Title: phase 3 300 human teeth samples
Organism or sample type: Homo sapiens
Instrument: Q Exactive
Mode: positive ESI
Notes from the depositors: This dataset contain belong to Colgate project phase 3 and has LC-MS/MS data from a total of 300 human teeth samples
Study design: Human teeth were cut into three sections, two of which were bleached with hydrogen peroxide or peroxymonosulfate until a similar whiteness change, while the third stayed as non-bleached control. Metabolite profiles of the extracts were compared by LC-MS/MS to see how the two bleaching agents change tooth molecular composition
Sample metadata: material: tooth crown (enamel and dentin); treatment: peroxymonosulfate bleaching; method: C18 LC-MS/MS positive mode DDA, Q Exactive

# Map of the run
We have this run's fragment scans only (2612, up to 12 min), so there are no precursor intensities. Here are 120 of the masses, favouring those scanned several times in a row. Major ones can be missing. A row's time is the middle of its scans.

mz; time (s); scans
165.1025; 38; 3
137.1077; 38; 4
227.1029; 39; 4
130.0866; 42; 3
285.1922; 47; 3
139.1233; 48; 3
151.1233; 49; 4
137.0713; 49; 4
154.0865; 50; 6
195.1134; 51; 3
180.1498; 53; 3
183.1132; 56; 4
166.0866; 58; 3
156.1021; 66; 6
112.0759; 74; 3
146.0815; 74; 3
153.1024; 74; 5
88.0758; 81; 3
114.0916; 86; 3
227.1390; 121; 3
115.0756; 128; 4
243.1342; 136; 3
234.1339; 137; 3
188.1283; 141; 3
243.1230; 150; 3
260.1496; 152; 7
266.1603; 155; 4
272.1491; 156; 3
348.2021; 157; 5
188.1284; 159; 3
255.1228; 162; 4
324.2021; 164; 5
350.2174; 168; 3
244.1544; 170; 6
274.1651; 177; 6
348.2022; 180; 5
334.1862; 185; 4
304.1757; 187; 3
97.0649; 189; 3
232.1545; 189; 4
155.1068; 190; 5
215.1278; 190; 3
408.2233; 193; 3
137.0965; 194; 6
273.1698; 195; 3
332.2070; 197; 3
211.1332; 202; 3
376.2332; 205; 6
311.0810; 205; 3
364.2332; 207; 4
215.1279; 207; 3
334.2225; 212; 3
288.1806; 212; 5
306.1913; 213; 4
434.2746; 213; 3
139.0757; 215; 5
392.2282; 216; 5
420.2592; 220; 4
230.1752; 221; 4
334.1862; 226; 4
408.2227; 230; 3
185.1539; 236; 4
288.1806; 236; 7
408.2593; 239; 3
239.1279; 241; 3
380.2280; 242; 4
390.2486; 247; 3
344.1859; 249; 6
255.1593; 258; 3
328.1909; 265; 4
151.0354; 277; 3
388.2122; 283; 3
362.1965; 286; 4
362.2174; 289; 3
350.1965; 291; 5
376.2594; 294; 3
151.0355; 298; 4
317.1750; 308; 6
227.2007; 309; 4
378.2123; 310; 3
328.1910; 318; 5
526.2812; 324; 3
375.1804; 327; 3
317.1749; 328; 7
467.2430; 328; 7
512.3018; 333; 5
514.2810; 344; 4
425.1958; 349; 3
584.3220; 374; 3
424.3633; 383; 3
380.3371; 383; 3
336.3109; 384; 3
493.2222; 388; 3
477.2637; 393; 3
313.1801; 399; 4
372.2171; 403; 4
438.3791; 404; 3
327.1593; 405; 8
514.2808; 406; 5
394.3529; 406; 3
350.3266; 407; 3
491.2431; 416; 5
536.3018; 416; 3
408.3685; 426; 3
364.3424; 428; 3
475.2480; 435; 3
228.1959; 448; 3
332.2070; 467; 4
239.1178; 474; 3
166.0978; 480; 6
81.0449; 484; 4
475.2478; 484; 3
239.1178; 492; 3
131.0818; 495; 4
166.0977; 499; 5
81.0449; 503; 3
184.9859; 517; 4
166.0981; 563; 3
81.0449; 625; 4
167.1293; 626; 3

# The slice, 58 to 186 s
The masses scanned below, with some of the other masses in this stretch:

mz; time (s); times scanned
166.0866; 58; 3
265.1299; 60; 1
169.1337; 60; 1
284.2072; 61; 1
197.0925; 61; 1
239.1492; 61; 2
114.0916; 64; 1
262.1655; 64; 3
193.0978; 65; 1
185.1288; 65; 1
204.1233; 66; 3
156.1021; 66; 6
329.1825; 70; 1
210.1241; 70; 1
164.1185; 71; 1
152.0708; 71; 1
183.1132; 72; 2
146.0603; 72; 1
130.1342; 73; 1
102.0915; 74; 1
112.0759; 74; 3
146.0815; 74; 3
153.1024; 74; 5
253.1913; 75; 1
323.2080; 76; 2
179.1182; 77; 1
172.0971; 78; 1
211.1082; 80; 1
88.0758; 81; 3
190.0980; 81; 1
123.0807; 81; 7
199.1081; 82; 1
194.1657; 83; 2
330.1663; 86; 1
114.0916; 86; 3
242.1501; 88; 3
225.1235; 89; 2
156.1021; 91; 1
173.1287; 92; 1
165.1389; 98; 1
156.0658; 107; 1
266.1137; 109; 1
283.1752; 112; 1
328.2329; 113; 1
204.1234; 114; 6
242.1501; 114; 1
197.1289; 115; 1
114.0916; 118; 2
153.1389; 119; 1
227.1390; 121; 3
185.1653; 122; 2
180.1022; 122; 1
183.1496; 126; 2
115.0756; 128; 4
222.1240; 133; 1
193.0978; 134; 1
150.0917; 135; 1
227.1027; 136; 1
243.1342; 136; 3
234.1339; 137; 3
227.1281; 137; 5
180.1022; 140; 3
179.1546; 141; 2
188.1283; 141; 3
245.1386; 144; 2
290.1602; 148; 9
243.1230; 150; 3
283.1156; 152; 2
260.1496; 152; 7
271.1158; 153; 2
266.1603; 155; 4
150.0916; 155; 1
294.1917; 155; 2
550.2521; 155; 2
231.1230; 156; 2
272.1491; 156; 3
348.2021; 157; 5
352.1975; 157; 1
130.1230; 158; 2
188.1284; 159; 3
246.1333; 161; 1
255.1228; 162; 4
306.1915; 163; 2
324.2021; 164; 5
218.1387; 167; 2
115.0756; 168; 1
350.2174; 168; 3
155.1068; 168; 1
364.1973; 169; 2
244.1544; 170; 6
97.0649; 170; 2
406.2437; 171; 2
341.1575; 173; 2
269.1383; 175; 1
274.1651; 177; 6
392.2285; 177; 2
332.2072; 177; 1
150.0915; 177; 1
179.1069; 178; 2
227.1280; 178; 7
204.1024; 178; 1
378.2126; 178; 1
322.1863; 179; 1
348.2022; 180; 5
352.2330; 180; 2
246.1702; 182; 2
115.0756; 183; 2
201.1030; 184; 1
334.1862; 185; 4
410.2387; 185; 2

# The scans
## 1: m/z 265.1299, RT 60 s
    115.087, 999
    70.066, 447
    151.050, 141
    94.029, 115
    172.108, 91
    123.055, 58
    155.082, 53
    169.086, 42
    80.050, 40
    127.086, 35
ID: C12H17N4O3+; most likely C12H16N4O3 as [M+H]+. No structure assigned. Likely class: Carboxylic acids and derivatives.
Fragment ions: 172.108 = C7H14N3O2+ loss of C5H3NO; 169.086 = C9H13O3+ loss of C3H4N4; 155.082 = C7H11N2O2+; 151.050 = C7H7N2O2+; 123.055 = C6H7N2O+; 115.087 = C5H11N2O+; 94.029 = C5H4NO+; 80.050 = C5H6N+; 70.066 = C4H8N+

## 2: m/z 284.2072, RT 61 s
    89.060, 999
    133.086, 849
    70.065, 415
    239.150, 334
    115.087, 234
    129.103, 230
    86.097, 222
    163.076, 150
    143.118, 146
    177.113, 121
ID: Best ion formula, uncertain: C12H30NO6+. Likely class: Organooxygen compounds.
Fragment ions: 239.150 = C10H23O6+ loss of C2H7N; 133.086 = C6H13O3+; 89.060 = C4H9O2+

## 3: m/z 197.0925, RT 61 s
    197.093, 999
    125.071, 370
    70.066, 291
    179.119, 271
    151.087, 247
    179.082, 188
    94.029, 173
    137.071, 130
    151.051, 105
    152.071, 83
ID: Ion formula C9H13N2O3+; adduct and structure open.
Fragment ions: 197.093 = C9H13N2O3+ (precursor); 179.082 = C9H11N2O2+ loss of H2O; 152.071 = C8H10NO2+ loss of CH3NO; 151.087 = C8H11N2O+ loss of CH2O2; 151.051 = C7H7N2O2+ loss of C2H6O; 137.071 = C7H9N2O+ loss of C2H4O2; 125.071 = C6H9N2O+ loss of C3H4O2; 94.029 = C5H4NO+; 70.066 = C4H8N+

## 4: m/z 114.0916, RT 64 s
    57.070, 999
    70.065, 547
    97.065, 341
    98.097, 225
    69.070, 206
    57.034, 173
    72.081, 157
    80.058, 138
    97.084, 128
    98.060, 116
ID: C6H12NO+; most likely C6H11NO as [M+H]+. No structure assigned.
Fragment ions: 98.060 = C5H8NO+ loss of CH4; 97.065 = C6H9O+ loss of NH3; 72.081 = C4H10N+ loss of C2H2O; 70.065 = C4H8N+ loss of C2H4O; 69.070 = C5H9+ loss of CH3NO; 57.070 = C4H9+ loss of C2H3NO; 57.034 = C3H5O+ loss of C3H7N

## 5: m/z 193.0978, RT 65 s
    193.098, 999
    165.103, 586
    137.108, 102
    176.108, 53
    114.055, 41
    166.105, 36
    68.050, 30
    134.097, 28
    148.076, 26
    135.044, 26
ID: Best ion formula, uncertain: C10H13N2O2+.
Fragment ions: 193.098 = C10H13N2O2+ (precursor); 165.103 = C9H13N2O+ loss of CO; 148.076 = C9H10NO+ loss of CH3NO; 137.108 = C8H13N2+ loss of C2O2; 135.044 = C8H7O2+ loss of C2H6N2; 134.097 = C9H12N+ loss of CHNO2; 114.055 = C5H8NO2+ loss of C5H5N; 68.050 = C4H6N+
Candidates, with the chance of each: O=C1C2CCCN2C(=O)C2=CCCN12 as [M+H]+ (in silico): 0.13; Pelopurin A, O=C1C2CCCN2C(=O)C2(O)CCCN12 as [M+H-H2O]+: 0.04; not listed: 0.83

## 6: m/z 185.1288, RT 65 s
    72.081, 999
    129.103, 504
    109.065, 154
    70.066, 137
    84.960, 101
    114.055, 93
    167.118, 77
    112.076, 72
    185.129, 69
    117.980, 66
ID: Ion formula C9H17N2O2+; adduct and structure open.
Fragment ions: 185.129 = C9H17N2O2+ (precursor); 167.118 = C9H15N2O+ loss of H2O; 129.103 = C6H13N2O+ loss of C3H4O; 114.055 = C5H8NO2+ loss of C4H9N; 112.076 = C6H10NO+ loss of C3H7NO; 109.065 = C7H9O+ loss of C2H8N2O; 72.081 = C4H10N+; 70.066 = C4H8N+

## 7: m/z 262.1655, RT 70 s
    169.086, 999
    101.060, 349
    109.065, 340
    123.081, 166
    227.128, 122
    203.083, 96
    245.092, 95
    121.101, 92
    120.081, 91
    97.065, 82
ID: C12H24NO5+; most likely C12H20O5 as [M+NH4]+. No structure assigned.
Fragment ions: 227.128 = C12H19O4+ loss of H2O + NH3; 169.086 = C9H13O3+; 121.101 = C9H13+; 109.065 = C7H9O+; 101.060 = C5H9O2+; 97.065 = C6H9O+

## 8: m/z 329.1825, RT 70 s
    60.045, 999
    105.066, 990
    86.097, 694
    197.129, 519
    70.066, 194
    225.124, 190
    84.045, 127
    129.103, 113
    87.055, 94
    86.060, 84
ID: C14H25N4O5+; most likely C14H24N4O5 as [M+H]+. No structure assigned.
Fragment ions: 225.124 = C11H17N2O3+; 197.129 = C10H17N2O2+; 129.103 = C6H13N2O+; 105.066 = C3H9N2O2+; 87.055 = C3H7N2O+; 86.097 = C5H12N+; 86.060 = C4H8NO+; 84.045 = C4H6NO+; 70.066 = C4H8N+; 60.045 = C2H6NO+
Candidates for C14H24N4O5 [M+H]+, with the chance of each: CC(C)CC(NC(=O)C1CCC(=O)N1)C(=O)NC(CO)C(N)=O (in silico): 0.10; not listed: 0.90

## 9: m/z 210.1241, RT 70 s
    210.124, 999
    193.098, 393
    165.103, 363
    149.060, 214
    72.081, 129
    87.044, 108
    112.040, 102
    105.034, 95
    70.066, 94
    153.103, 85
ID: Ion formula C10H16N3O2+; adduct and structure open.
Fragment ions: 210.124 = C10H16N3O2+ (precursor); 193.098 = C10H13N2O2+ loss of NH3; 165.103 = C9H13N2O+ loss of CH3NO; 153.103 = C8H13N2O+ loss of C2H3NO; 149.060 = C9H9O2+ loss of CH7N3; 112.040 = C5H6NO2+ loss of C5H10N2; 105.034 = C7H5O+; 87.044 = C4H7O2+; 72.081 = C4H10N+; 70.066 = C4H8N+

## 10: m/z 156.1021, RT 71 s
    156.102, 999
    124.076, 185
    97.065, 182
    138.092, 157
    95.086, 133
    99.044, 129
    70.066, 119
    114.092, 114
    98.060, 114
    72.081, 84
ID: Ion formula C8H14NO2+; adduct and structure open.
Fragment ions: 156.102 = C8H14NO2+ (precursor); 138.092 = C8H12NO+ loss of H2O; 124.076 = C7H10NO+ loss of CH4O; 114.092 = C6H12NO+ loss of C2H2O; 99.044 = C5H7O2+ loss of C3H7N; 98.060 = C5H8NO+ loss of C3H6O; 97.065 = C6H9O+ loss of C2H5NO; 95.086 = C7H11+ loss of CH3NO2; 72.081 = C4H10N+ loss of C4H4O2; 70.066 = C4H8N+ loss of C4H6O2

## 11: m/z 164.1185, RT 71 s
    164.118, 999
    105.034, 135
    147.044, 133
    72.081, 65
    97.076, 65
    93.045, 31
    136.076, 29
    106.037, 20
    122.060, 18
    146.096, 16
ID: Best ion formula, uncertain: C9H14N3+. This ion alone may not settle the call.

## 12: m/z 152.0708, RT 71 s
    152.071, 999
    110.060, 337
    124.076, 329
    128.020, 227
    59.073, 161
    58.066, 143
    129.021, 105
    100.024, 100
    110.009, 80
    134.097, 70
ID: Ion formula C8H10NO2+; adduct and structure open.

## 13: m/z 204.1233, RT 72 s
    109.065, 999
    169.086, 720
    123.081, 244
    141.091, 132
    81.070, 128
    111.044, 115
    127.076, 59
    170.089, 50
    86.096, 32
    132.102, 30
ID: C9H18NO4+; most likely C9H14O4 as [M+NH4]+. No structure assigned. Likely class: Lactones.
Fragment ions: 169.086 = C9H13O3+ loss of H2O + NH3; 141.091 = C8H13O2+ loss of CH5NO2; 127.076 = C7H11O2+ loss of C2H7NO2; 111.044 = C6H7O2+; 109.065 = C7H9O+; 81.070 = C6H9+
Candidates for C9H14O4 [M+NH4]+, with the chance of each: 3-(2,2-dimethyl-5-oxooxolan-3-yl)propanoic acid, CC1(C)OC(=O)CC1CCC(=O)O: 0.06; 3-hydroxy-5,5-dimethyl-3-(2-oxopropyl)oxolan-2-one, CC(=O)CC1(O)CC(C)(C)OC1=O: 0.04; not listed: 0.90

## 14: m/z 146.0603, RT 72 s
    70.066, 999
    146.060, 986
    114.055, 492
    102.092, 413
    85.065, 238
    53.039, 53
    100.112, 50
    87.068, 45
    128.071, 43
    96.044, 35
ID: Ion formula C9H8NO+; adduct and structure open. A better scan would help confirm this.

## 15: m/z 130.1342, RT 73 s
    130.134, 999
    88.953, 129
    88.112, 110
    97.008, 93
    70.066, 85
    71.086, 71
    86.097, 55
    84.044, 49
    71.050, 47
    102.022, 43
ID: C6H16N3+; most likely C6H15N3 as [M+H]+. No structure assigned.

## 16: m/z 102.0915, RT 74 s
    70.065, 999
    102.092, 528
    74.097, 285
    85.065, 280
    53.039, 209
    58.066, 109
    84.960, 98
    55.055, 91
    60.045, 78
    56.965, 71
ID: Ion formula C5H12NO+; adduct and structure open.
Fragment ions: 102.092 = C5H12NO+ (precursor); 85.065 = C5H9O+ loss of NH3; 74.097 = C4H12N+ loss of CO; 70.065 = C4H8N+ loss of CH4O; 60.045 = C2H6NO+ loss of C3H6; 58.066 = C3H8N+ loss of C2H4O; 55.055 = C4H7+ loss of CH5NO; 53.039 = C4H5+

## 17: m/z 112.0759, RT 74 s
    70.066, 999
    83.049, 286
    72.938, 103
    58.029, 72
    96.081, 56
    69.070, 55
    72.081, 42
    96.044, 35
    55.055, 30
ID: Ion formula C6H10NO+; adduct and structure open.
Fragment ions: 83.049 = C5H7O+ loss of CH3N; 70.066 = C4H8N+ loss of C2H2O; 69.070 = C5H9+ loss of HNCO; 58.029 = C2H4NO+ loss of C4H6
Candidates, with the chance of each: 3-methyl-N-methylidenebut-2-enamide, C=NC(=O)C=C(C)C as [M+H]+: 0.11; N-(hydroxymethyl)-3-methylbut-2-enamide, CC(C)=CC(=O)NCO as [M+H-H2O]+: 0.04; not listed: 0.85

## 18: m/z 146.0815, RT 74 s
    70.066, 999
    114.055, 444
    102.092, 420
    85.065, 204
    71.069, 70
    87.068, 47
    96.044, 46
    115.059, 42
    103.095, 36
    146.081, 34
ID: C6H12NO3+; most likely C6H11NO3 as [M+H]+. No structure assigned.
Fragment ions: 146.081 = C6H12NO3+ (precursor); 114.055 = C5H8NO2+ loss of CH4O; 102.092 = C5H12NO+ loss of CO2; 96.044 = C5H6NO+; 85.065 = C5H9O+ loss of CH3NO2; 70.066 = C4H8N+ loss of C2H4O3

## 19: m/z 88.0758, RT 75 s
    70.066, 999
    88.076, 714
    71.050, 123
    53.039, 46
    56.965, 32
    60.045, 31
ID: Ion formula C4H10NO+; adduct and structure open.
Fragment ions: 88.076 = C4H10NO+ (precursor); 71.050 = C4H7O+ loss of NH3; 70.066 = C4H8N+ loss of H2O; 53.039 = C4H5+ loss of H2O + NH3

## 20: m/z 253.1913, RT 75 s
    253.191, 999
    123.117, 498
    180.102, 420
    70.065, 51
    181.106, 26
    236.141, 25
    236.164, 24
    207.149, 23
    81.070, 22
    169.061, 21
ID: C14H25N2O2+; most likely C14H24N2O2 as [M+H]+. No structure assigned.
Fragment ions: 253.191 = C14H25N2O2+ (precursor); 207.149 = C12H19N2O+ loss of C2H6O; 180.102 = C10H14NO2+ loss of C4H11N; 123.117 = C9H15+; 81.070 = C6H9+; 70.065 = C4H8N+
Candidates for C14H24N2O2 [M+H]+, with the chance of each: 1-(2,2,6,6-tetramethylpiperidin-4-yl)piperidine-2,6-dione, CC1(C)CC(N2C(=O)CCCC2=O)CC(C)(C)N1: 0.13; CC1CC(=O)N(C2CC(C)(C)NC(C)(C)C2)C1=O: 0.12; not listed: 0.75

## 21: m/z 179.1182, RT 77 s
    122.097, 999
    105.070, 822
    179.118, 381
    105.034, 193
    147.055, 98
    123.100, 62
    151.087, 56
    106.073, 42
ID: Ion formula C10H15N2O+; adduct and structure open. Likely class: Carboxylic acids and derivatives.
Fragment ions: 179.118 = C10H15N2O+ (precursor); 151.087 = C8H11N2O+ loss of C2H4; 122.097 = C8H12N+ loss of C2H3NO; 105.070 = C8H9+ loss of C2H6N2O; 105.034 = C7H5O+ loss of C3H10N2

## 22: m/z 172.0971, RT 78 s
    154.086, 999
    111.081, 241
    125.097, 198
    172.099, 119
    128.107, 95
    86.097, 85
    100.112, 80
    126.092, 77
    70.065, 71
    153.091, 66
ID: C8H14NO3+; most likely C8H13NO3 as [M+H]+. No structure assigned.
Fragment ions: 172.099 = C8H14NO3+ (precursor); 154.086 = C8H12NO2+ loss of H2O; 128.107 = C7H14NO+ loss of CO2; 126.092 = C7H12NO+ loss of CH2O2; 111.081 = C7H11O+ loss of CH3NO2; 100.112 = C6H14N+ loss of C2O3; 86.097 = C5H12N+ loss of C3H2O3; 70.065 = C4H8N+

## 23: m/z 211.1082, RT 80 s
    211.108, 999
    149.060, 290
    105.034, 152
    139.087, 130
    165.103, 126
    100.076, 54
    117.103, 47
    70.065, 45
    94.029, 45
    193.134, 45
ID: C10H15N2O3+; most likely C10H14N2O3 as [M+H]+. No structure assigned.
Fragment ions: 211.108 = C10H15N2O3+ (precursor); 165.103 = C9H13N2O+ loss of CH2O2; 149.060 = C9H9O2+ loss of CH6N2O; 139.087 = C7H11N2O+ loss of C3H4O2; 105.034 = C7H5O+; 100.076 = C5H10NO+; 94.029 = C5H4NO+; 70.065 = C4H8N+
Candidates for C10H14N2O3 [M+H]+, with the chance of each: Cyclic-Pro-hyp, O=C1C2CC(O)CN2C(=O)C2CCCN12: 0.04; 3-methyl-2-(1H-pyrrole-2-carbonylamino)butanoic acid, CC(C)C(NC(=O)c1ccc[nH]1)C(=O)O: 0.04; Pelopurin A, O=C1C2CCCN2C(=O)C2(O)CCCN12: 0.03; not listed: 0.89

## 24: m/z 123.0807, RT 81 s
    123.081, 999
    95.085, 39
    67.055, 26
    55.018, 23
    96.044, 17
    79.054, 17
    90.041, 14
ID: Ion formula C8H11O+; adduct and structure open.
Fragment ions: 95.085 = C7H11+ loss of CO; 79.054 = C6H7+ loss of C2H4O; 67.055 = C5H7+ loss of C3H4O; 55.018 = C3H3O+ loss of C5H8
Candidates for C8H10O [M+H]+, with the chance of each: cyclohepta-1,5-diene-1-carbaldehyde, O=CC1=CCCC=CC1: 0.07; 3-methyl-4-prop-1-enylfuran, CC=Cc1cocc1C: 0.07; 4-ethenylhexa-1,4-dien-3-one, C=CC(=O)C(C=C)=CC: 0.03; not listed: 0.83

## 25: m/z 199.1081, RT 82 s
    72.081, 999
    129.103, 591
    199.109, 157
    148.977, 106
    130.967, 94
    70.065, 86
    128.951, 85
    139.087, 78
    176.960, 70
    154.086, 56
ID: Ion formula C9H15N2O3+; adduct and structure open. Likely class: Carboxylic acids and derivatives.
Fragment ions: 199.109 = C9H15N2O3+ (precursor); 154.086 = C8H12NO2+ loss of CH3NO; 139.087 = C7H11N2O+ loss of C2H4O2; 129.103 = C6H13N2O+ loss of C3H2O2; 72.081 = C4H10N+; 70.065 = C4H8N+

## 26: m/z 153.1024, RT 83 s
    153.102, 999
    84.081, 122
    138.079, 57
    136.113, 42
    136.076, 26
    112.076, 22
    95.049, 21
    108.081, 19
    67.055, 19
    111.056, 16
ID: C8H13N2O+; most likely C8H12N2O as [M+H]+. No structure assigned.
Fragment ions: 153.102 = C8H13N2O+ (precursor); 138.079 = C7H10N2O+•; 136.076 = C8H10NO+ loss of NH3; 112.076 = C6H10NO+ loss of C2H3N; 111.056 = C5H7N2O+ loss of C3H6; 108.081 = C7H10N+ loss of CH3NO; 95.049 = C6H7O+ loss of C2H6N2; 84.081 = C5H10N+ loss of C3H3NO; 67.055 = C5H7+ loss of C3H6N2O

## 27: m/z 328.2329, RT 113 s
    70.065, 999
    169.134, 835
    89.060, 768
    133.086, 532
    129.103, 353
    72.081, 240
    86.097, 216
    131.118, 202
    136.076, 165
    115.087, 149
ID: Small ions: 169.134 C9H17N2O+, 131.118 C6H15N2O+, 129.103 C6H13N2O+, 115.087 C5H11N2O+, 89.060 C4H9O2+, 86.097 C5H12N+, 72.081 C4H10N+, 70.065 C4H8N+. No formula scored well. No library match.

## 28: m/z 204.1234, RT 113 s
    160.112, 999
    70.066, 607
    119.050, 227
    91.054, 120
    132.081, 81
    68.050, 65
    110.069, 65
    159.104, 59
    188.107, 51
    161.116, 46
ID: Ion formula C9H18NO4+; adduct and structure open. A better scan would help confirm this. Some main peaks are unassigned, so the spectrum may be mixed.

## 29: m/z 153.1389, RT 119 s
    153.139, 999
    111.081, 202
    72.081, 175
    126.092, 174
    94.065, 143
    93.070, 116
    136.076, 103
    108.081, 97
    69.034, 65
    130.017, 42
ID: Ion formula C9H17N2+; adduct and structure open.

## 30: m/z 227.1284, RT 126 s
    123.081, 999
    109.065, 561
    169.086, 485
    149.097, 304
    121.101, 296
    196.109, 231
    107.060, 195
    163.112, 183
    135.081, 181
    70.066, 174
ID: Mass differences fit CH2O2 + H2O to 163.112. Small ions: 163.112 C11H15O+, 149.097 C10H13O+, 135.081 C9H11O+, 121.101 C9H13+, 109.065 C7H9O+, 107.060 C6H7N2+, 70.066 C4H8N+. No formula scored well. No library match.

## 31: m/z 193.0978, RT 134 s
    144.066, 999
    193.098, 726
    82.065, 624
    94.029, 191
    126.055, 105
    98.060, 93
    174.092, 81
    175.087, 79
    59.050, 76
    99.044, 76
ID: Best ion formula, uncertain: C10H13N2O2+.

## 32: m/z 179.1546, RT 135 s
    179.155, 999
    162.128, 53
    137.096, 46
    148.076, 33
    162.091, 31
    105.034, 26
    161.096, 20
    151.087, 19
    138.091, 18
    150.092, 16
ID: C11H19N2+; most likely C11H18N2 as [M+H]+. No structure assigned.

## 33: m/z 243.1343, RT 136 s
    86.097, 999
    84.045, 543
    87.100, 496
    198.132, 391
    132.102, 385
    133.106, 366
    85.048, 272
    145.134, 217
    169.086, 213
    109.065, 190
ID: C11H19N2O4+; most likely C11H18N2O4 as [M+H]+. No structure assigned. Likely class: Carboxylic acids and derivatives.
Fragment ions: 169.086 = C9H13O3+ loss of C2H6N2O; 145.134 = C7H17N2O+ loss of C4H2O3; 132.102 = C6H14NO2+; 109.065 = C7H9O+; 86.097 = C5H12N+; 84.045 = C4H6NO+

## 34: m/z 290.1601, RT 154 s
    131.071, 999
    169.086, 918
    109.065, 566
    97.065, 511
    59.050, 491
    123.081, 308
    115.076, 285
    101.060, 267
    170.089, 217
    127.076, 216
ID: C13H24NO6+; most likely C13H20O6 as [M+NH4]+. No structure assigned.
Fragment ions: 169.086 = C9H13O3+; 131.071 = C6H11O3+; 127.076 = C7H11O2+; 115.076 = C6H11O2+; 109.065 = C7H9O+; 101.060 = C5H9O2+; 97.065 = C6H9O+; 59.050 = C3H7O+

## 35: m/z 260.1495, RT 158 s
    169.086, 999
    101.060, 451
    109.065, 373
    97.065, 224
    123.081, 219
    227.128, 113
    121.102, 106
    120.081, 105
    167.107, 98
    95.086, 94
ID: C12H22NO5+; most likely C12H18O5 as [M+NH4]+. No structure assigned.
Fragment ions: 169.086 = C9H13O3+ loss of C3H9NO2; 167.107 = C10H15O2+ loss of C2H7NO3; 121.102 = C9H13+; 109.065 = C7H9O+; 101.060 = C5H9O2+; 97.065 = C6H9O+; 95.086 = C7H11+

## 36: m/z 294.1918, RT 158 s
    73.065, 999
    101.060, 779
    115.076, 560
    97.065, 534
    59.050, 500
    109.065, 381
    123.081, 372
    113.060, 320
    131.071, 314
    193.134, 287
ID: Best ion formula, uncertain: C13H28NO6+.
Fragment ions: 131.071 = C6H11O3+; 115.076 = C6H11O2+; 113.060 = C6H9O2+; 109.065 = C7H9O+; 101.060 = C5H9O2+; 97.065 = C6H9O+; 73.065 = C4H9O+; 59.050 = C3H7O+

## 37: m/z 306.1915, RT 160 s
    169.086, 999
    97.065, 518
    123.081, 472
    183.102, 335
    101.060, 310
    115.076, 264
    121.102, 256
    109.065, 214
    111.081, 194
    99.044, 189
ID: Ion formula C14H28NO6+; adduct and structure open. This ion alone may not settle the call.
Fragment ions: 121.102 = C9H13+; 115.076 = C6H11O2+; 111.081 = C7H11O+; 109.065 = C7H9O+; 101.060 = C5H9O2+; 99.044 = C5H7O2+; 97.065 = C6H9O+

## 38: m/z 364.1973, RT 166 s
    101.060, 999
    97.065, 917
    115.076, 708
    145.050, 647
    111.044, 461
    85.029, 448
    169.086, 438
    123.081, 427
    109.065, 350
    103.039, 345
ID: Best ion formula, uncertain: C16H30NO8+. This ion alone may not settle the call.
Fragment ions: 169.086 = C9H13O3+; 145.050 = C6H9O4+; 115.076 = C6H11O2+; 111.044 = C6H7O2+; 109.065 = C7H9O+; 103.039 = C4H7O3+; 101.060 = C5H9O2+; 97.065 = C6H9O+; 85.029 = C4H5O2+

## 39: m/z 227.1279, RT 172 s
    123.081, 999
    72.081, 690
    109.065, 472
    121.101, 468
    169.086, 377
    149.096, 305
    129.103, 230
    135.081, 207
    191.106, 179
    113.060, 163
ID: Mass differences fit 2 H2O to 191.106. Small ions: 149.096 C10H13O+, 135.081 C9H11O+, 121.101 C9H13+, 109.065 C7H9O+, 72.081 C4H10N+. No formula scored well. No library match.

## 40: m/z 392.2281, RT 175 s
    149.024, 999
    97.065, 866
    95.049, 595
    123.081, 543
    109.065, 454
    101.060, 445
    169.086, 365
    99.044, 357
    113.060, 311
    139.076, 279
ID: C18H34NO8+; most likely C18H30O8 as [M+NH4]+. No structure assigned.
Fragment ions: 169.086 = C9H13O3+; 149.024 = C8H5O3+; 139.076 = C8H11O2+; 113.060 = C6H9O2+; 109.065 = C7H9O+; 101.060 = C5H9O2+; 99.044 = C5H7O2+; 97.065 = C6H9O+; 95.049 = C6H7O+

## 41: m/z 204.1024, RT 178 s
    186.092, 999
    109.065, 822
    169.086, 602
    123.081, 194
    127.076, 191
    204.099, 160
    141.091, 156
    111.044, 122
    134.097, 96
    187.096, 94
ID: C12H14NO2+; most likely C12H13NO2 as [M+H]+. No structure assigned.
Fragment ions: 186.092 = C12H12NO+ loss of H2O; 134.097 = C9H12N+ loss of C3H2O2; 127.076 = C7H11O2+ loss of C5H3N; 111.044 = C6H7O2+ loss of C6H7N; 109.065 = C7H9O+ loss of C5H5NO
Candidates for C12H13NO2 [M+H]+, with the chance of each: 3-[(phenylamino)methylidene]pentane-2,4-dione, CC(=O)C(=CNc1ccccc1)C(C)=O: 0.25; not listed: 0.75

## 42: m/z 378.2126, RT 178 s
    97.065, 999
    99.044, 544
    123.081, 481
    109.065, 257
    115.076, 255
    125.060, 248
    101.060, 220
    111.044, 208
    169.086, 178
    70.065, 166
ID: Best ion formula, uncertain: C17H32NO8+.
Fragment ions: 169.086 = C9H13O3+; 125.060 = C7H9O2+; 115.076 = C6H11O2+; 111.044 = C6H7O2+; 109.065 = C7H9O+; 101.060 = C5H9O2+; 99.044 = C5H7O2+; 97.065 = C6H9O+

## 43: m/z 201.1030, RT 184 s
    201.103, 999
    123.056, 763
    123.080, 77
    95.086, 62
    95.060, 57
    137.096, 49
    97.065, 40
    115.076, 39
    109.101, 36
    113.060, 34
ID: C12H13N2O+; most likely C12H12N2O as [M+H]+. No structure assigned.
Fragment ions: 201.103 = C12H13N2O+ (precursor); 123.056 = C6H7N2O+ loss of C6H6; 97.065 = C6H9O+; 95.060 = C5H7N2+

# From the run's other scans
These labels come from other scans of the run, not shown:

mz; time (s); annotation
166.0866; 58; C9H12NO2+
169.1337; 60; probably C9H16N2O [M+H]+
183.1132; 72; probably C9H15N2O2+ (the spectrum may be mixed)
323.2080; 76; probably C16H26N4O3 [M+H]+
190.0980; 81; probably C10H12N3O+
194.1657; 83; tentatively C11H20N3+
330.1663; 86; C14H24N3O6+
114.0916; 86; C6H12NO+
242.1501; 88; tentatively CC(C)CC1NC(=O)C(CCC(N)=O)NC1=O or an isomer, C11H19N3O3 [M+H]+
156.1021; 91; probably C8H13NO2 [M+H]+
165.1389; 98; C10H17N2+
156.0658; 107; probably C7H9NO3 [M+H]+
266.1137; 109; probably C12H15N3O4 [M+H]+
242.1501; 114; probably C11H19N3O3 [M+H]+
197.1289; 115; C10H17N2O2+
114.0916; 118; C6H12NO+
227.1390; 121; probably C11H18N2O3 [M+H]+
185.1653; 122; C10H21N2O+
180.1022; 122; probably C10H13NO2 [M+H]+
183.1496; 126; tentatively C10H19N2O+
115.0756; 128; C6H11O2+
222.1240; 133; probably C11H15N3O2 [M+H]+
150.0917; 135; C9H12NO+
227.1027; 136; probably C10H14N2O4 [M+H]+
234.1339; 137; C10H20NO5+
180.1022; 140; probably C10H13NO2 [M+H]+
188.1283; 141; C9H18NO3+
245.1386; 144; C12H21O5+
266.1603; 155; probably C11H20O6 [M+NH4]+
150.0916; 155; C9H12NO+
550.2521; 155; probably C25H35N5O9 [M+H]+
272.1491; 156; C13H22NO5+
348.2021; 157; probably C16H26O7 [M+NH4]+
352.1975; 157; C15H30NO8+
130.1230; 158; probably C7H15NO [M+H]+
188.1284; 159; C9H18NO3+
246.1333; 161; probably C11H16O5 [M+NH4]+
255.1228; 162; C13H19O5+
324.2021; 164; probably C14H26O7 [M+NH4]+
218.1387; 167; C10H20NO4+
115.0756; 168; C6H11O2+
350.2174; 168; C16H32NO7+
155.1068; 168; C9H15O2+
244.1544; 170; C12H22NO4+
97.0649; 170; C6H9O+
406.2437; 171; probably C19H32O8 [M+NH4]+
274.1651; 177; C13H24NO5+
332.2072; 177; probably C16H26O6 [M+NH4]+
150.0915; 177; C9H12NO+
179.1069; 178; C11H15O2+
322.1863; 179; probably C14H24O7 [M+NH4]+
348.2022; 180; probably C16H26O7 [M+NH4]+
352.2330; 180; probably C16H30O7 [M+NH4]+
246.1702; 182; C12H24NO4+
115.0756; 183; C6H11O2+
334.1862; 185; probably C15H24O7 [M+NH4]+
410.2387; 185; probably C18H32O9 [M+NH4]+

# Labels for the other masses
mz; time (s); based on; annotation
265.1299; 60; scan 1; probably C12H16N4O3 [M+H]+
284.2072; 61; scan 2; tentatively C12H30NO6+
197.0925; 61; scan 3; C9H13N2O3+
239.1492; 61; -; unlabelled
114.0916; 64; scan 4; probably C6H11NO [M+H]+
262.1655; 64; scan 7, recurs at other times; probably C12H20O5 [M+NH4]+ (perhaps background, or a peak's tail)
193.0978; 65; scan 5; tentatively C10H13N2O2+
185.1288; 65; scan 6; C9H17N2O2+
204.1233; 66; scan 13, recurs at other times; probably C9H14O4 [M+NH4]+ (perhaps background, or a peak's tail)
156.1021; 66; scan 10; C8H14NO2+
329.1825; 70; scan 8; probably C14H24N4O5 [M+H]+
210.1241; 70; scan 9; C10H16N3O2+
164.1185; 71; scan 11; tentatively C9H14N3+
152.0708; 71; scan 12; probably C8H10NO2+
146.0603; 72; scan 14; probably C9H8NO+
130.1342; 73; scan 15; probably C6H15N3 [M+H]+
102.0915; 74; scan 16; C5H12NO+
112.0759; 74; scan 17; C6H10NO+
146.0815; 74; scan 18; probably C6H11NO3 [M+H]+
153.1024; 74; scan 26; probably C8H12N2O [M+H]+
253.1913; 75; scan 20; probably C14H24N2O2 [M+H]+
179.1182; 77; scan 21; C10H15N2O+
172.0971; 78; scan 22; probably C8H13NO3 [M+H]+
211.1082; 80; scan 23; probably C10H14N2O3 [M+H]+
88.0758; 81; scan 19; C4H10NO+
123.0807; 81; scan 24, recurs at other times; C8H11O+ (perhaps background, or a peak's tail)
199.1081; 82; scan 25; C9H15N2O3+
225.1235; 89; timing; probably [M+H-NH3]+ of the molecule that gives 242.1501 (tentatively CC(C)CC1NC(=O)C(CCC(N)=O)NC1=O or an isomer)
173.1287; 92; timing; probably [M+NH4]+ of the molecule that gives 156.1021 (C8H13NO2)
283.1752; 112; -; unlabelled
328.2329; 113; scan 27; unlabelled
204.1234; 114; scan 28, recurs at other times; probably C9H18NO4+ (the spectrum may be mixed) (perhaps background, or a peak's tail)
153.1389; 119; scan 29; probably C9H17N2+
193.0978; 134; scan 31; tentatively C10H13N2O2+
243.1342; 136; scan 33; probably C11H18N2O4 [M+H]+
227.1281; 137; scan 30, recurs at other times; unlabelled (perhaps background, or a peak's tail)
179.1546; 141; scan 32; probably C11H18N2 [M+H]+
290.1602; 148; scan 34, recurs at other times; probably C13H20O6 [M+NH4]+ (perhaps background, or a peak's tail)
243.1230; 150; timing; probably [M+H]+ of the molecule that gives 260.1496 (C12H18O5)
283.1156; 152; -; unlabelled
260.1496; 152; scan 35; probably C12H18O5 [M+NH4]+
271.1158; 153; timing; probably [M+Na]+ of the molecule that gives 266.1603 (C11H20O6)
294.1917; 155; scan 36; tentatively C13H28NO6+
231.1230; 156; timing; probably [M+H-H2O]+ of the molecule that gives 266.1603 (C11H20O6)
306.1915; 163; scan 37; probably C14H28NO6+
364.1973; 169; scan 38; tentatively C16H30NO8+
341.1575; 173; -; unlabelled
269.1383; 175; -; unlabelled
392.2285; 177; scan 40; probably C18H30O8 [M+NH4]+
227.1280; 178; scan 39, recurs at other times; unlabelled (perhaps background, or a peak's tail)
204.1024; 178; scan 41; probably C12H13NO2 [M+H]+
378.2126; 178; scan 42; tentatively C17H32NO8+
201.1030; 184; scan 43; probably C12H12N2O [M+H]+

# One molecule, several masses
- At 88 s, 2 masses probably come from one molecule, tentatively CC(C)CC1NC(=O)C(CCC(N)=O)NC1=O or an isomer (C11H19N3O3): 242.1501 [M+H]+ and 225.1235 [M+H-NH3]+.
- At 91 s, 2 masses probably come from one molecule, C8H13NO2: 156.1021 [M+H]+ and 173.1287 [M+NH4]+.
- At 152 s, 2 masses probably come from one molecule, C12H18O5: 260.1496 [M+NH4]+ and 243.1230 [M+H]+.
- At 155 s, 3 masses probably come from one molecule, C11H20O6: 266.1603 [M+NH4]+, 271.1158 [M+Na]+ and 231.1230 [M+H-H2O]+.